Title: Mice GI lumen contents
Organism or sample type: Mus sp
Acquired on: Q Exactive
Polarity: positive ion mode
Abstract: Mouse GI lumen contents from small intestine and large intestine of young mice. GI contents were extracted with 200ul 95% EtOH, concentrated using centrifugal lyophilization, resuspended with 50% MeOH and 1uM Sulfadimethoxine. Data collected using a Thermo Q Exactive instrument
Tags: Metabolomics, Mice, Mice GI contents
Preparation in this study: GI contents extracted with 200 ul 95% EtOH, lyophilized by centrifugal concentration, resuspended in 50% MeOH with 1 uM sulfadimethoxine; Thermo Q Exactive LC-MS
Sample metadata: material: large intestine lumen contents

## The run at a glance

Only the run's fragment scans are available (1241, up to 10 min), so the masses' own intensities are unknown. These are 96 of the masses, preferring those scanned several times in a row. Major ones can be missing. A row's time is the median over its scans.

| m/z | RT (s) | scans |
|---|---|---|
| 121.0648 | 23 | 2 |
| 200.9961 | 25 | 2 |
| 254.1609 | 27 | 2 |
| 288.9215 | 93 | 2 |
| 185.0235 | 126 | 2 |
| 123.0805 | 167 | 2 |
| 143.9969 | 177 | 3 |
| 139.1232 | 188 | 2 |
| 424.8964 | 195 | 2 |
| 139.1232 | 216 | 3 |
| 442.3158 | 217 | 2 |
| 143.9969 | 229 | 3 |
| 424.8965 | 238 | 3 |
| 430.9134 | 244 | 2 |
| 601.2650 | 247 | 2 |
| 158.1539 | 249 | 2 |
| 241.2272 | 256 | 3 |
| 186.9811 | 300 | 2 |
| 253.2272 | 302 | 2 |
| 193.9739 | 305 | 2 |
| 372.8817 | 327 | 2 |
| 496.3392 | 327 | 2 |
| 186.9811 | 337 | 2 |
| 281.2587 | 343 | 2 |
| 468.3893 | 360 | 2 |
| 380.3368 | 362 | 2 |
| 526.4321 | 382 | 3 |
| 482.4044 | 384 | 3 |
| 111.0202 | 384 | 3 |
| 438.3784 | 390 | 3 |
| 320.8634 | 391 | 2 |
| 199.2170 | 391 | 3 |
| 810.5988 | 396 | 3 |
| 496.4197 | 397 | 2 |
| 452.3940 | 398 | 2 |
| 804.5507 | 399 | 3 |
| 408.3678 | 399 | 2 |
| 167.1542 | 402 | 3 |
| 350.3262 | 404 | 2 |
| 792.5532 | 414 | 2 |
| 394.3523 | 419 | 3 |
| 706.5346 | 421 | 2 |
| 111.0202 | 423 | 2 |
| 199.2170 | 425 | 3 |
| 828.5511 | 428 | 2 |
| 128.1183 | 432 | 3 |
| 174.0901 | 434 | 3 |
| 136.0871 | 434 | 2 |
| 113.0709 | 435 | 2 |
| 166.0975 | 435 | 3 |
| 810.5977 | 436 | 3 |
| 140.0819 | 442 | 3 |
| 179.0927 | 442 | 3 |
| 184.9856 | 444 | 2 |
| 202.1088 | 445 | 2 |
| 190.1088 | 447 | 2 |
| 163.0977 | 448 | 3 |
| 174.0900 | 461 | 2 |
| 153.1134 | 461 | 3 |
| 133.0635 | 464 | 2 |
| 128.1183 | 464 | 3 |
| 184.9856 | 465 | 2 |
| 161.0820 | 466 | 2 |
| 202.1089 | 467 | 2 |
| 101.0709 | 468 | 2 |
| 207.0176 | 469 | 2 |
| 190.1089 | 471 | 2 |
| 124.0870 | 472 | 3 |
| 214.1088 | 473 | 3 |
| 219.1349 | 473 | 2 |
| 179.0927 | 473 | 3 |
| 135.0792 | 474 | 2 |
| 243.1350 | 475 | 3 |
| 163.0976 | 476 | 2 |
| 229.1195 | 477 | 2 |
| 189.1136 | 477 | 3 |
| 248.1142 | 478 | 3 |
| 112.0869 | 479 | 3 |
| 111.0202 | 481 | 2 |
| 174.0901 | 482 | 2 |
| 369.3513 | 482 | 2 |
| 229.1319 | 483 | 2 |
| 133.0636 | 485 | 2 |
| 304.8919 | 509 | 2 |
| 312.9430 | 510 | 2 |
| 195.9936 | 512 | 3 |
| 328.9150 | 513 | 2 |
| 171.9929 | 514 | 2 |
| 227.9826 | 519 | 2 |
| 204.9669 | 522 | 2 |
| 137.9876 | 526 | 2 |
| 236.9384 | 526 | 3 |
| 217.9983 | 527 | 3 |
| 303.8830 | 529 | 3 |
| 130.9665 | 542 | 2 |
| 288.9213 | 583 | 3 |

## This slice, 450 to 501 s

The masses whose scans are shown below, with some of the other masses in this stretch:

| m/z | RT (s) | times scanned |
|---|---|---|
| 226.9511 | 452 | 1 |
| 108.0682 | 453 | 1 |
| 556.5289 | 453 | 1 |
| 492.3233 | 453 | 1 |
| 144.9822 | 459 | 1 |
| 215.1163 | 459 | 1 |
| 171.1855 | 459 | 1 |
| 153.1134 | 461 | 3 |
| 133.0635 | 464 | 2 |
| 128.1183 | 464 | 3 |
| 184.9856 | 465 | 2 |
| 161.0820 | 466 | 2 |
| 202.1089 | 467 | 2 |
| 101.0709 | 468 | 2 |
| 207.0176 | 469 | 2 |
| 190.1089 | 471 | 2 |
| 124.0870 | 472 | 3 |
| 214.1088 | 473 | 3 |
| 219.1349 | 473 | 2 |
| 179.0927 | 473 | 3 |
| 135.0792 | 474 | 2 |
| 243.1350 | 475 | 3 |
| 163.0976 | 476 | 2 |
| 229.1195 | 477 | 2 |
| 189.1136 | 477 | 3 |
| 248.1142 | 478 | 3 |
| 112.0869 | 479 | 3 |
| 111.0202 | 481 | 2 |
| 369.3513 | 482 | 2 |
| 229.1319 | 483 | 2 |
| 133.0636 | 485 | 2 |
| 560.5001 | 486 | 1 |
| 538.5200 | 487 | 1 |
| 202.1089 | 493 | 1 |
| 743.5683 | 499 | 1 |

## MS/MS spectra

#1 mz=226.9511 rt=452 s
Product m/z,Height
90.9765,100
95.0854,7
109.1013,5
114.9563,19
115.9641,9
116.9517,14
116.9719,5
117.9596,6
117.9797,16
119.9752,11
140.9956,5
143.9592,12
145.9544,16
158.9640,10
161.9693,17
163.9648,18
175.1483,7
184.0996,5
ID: Likely salt cluster ion.

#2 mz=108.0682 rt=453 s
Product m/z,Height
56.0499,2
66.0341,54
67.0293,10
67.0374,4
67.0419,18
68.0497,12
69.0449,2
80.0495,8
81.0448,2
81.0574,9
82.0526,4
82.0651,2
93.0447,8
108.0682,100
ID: Neutral losses: HCN to 81.0574. Low-mass fragments fit 93.0447 C5H5N2+, 80.0495 C5H6N+, 68.0497 C4H6N+, 67.0293 C3H3N2+, 66.0341 C4H4N+. Formula: undetermined. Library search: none.

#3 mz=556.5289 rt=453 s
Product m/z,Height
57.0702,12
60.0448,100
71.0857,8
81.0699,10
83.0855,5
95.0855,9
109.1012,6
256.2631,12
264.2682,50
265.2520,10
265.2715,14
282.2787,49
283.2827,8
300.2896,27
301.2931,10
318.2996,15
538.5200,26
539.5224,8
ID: Likely the lipid Cer 34:0;O3 (C34H69NO4, [M+H]+).
Peak formulas, by exact mass: 57.0702: C4H9+ | 60.0448: C2H6NO+ | 71.0857: C5H11+ | 81.0699: C6H9+ | 83.0855: C6H11+ | 95.0855: C7H11+ | 109.1012: C8H13+ | 256.2631: C16H34NO+ | 264.2682: C18H34N+ | 265.2520: C18H33O+ | 282.2787: C18H36NO+ | 300.2896: C18H38NO2+ | 318.2996: C18H40NO3+ | 538.5200: C34H68NO3+ loss of H2O

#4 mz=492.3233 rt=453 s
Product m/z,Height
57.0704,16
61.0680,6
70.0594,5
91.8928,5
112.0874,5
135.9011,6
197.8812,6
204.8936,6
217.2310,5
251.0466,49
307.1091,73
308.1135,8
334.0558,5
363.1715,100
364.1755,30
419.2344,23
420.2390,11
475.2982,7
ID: [M+NH4]+ of C28H43O4P; best candidate, uncertain: bis(2,4-ditert-butylphenyl) hydrogen phosphate, CC(C)(C)c1ccc(OP(=O)(O)Oc2ccc(C(C)(C)C)cc2C(C)(C)C)c(C(C)(C)C)c1. Likely class: Organic phosphoric acids and derivatives.
Chance of each structure for C28H43O4P [M+NH4]+: bis(2,4-ditert-butylphenyl) hydrogen phosphate, CC(C)(C)c1ccc(OP(=O)(O)Oc2ccc(C(C)(C)C)cc2C(C)(C)C)c(C(C)(C)C)c1: 0.63 | bis(2,6-ditert-butylphenyl) hydrogen phosphate, CC(C)(C)c1cccc(C(C)(C)C)c1OP(=O)(O)Oc1c(C(C)(C)C)cccc1C(C)(C)C: 0.04 | bis(3,5-ditert-butylphenyl) hydrogen phosphate, CC(C)(C)c1cc(OP(=O)(O)Oc2cc(C(C)(C)C)cc(C(C)(C)C)c2)cc(C(C)(C)C)c1: 0.03 | not listed: 0.30
Peak formulas, by exact mass: 57.0704: C4H9+ | 251.0466: C12H12O4P+ | 307.1091: C16H20O4P+ | 363.1715: C20H28O4P+ | 419.2344: C24H36O4P+ loss of C4H11N | 475.2982: C28H44O4P+ loss of NH3

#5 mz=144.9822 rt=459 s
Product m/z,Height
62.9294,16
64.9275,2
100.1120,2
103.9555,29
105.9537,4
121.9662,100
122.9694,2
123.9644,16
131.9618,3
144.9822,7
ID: Likely inorganic or metal-containing ion.

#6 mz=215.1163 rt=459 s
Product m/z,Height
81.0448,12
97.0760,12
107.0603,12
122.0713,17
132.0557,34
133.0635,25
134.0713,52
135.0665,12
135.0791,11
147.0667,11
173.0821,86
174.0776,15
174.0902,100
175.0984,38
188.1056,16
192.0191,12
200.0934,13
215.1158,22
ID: Neutral losses: HCN to 188.1056. Low-mass fragments fit 174.0776 C8H8N5+, 173.0821 C9H9N4+, 147.0667 C7H7N4+, 107.0603 C6H7N2+, 97.0760 C5H9N2+, 81.0448 C4H5N2+. Formula: undetermined. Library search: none.

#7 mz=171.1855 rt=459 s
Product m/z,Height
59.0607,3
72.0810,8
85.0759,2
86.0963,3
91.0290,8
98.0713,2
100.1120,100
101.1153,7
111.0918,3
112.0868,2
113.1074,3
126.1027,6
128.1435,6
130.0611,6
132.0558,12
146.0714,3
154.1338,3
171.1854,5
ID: Likely formula C10H22N2 ([M+H]+, ion C10H23N2+).
Peak formulas, by exact mass: 72.0810: C4H10N+ loss of C6H13N | 100.1120: C6H14N+ loss of C4H9N | 128.1435: C8H18N+ loss of C2H5N | 171.1854: C10H23N2+ precursor

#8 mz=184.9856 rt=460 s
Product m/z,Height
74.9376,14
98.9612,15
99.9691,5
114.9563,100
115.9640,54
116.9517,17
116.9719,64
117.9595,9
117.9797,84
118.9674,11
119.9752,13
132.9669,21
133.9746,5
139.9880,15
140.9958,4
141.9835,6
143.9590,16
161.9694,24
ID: Likely inorganic or metal-containing ion.

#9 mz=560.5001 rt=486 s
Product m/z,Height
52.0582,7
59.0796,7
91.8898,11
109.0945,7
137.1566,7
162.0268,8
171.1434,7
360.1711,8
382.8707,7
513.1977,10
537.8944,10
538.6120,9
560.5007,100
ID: The ion is C34H67NNaO3+. Another ion of the same compound would help confirm this.

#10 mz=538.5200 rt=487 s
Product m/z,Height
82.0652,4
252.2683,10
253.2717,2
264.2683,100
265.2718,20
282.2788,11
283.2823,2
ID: Lipid: Cer 18:1;O2/16:0 (C34H67NO3, [M+H]+).
Peak formulas, by exact mass: 82.0652: C5H8N+ | 252.2683: C17H34N+ | 264.2683: C18H34N+ | 282.2788: C18H36NO+

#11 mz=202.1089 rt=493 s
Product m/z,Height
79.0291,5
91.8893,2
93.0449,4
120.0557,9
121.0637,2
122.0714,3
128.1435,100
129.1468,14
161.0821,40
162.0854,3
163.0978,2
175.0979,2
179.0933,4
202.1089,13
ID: The ion is C10H12N5+. Some main peaks are unassigned, so the spectrum may be mixed.

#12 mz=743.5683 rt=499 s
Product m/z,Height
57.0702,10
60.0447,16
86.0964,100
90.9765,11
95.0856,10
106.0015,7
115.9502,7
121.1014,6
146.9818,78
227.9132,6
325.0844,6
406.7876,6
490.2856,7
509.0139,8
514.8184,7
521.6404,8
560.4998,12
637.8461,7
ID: Low-mass fragments fit 121.1014 C9H13+, 95.0856 C7H11+, 86.0964 C5H12N+, 60.0447 C2H6NO+, 57.0702 C4H9+. Commonly read as 86.0964 (leucine or isoleucine immonium), though other structures fit. Formula: undetermined. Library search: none.

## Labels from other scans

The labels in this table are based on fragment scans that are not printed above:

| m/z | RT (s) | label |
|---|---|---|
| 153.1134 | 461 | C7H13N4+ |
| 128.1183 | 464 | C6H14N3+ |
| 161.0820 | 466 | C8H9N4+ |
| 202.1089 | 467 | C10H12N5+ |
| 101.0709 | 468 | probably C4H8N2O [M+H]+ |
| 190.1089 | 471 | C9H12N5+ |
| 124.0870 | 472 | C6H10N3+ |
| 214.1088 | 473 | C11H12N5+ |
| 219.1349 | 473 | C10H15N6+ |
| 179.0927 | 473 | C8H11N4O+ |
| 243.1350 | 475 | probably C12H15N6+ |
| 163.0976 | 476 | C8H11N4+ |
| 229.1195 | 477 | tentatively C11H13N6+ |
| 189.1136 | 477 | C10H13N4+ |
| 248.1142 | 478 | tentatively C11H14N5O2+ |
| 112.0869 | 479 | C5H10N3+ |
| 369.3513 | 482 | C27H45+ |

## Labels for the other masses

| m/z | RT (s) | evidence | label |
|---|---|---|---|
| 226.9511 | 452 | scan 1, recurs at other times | probably a salt cluster ion (perhaps background, or a peak's tail) |
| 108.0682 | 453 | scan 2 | not assigned |
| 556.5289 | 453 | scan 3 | likely Cer 34:0;O3, C34H69NO4 [M+H]+ |
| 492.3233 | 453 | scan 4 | tentatively bis(2,4-ditert-butylphenyl) hydrogen phosphate, C28H43O4P [M+NH4]+, usually a lab contaminant |
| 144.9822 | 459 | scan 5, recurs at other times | probably an inorganic or metal-containing ion (perhaps background, or a peak's tail) |
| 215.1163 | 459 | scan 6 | not assigned |
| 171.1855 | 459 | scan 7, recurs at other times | probably C10H22N2 [M+H]+ (perhaps background, or a peak's tail) |
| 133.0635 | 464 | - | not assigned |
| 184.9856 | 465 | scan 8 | probably an inorganic or metal-containing ion |
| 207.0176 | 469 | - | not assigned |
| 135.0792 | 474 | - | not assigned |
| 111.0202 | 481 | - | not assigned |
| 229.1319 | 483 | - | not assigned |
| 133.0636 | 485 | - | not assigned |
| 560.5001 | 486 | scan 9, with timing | probably [M+Na]+ of the molecule that gives 538.5200 (Cer 18:1;O2/16:0) |
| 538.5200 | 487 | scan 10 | Cer 18:1;O2/16:0, C34H67NO3 [M+H]+ |
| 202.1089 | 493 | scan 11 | probably C10H12N5+ (the spectrum may be mixed) |
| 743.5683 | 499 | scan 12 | not assigned |

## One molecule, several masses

- At 487 s, 2 masses probably come from one molecule, Cer 18:1;O2/16:0 (C34H67NO3): 538.5200 [M+H]+ and 560.5001 [M+Na]+.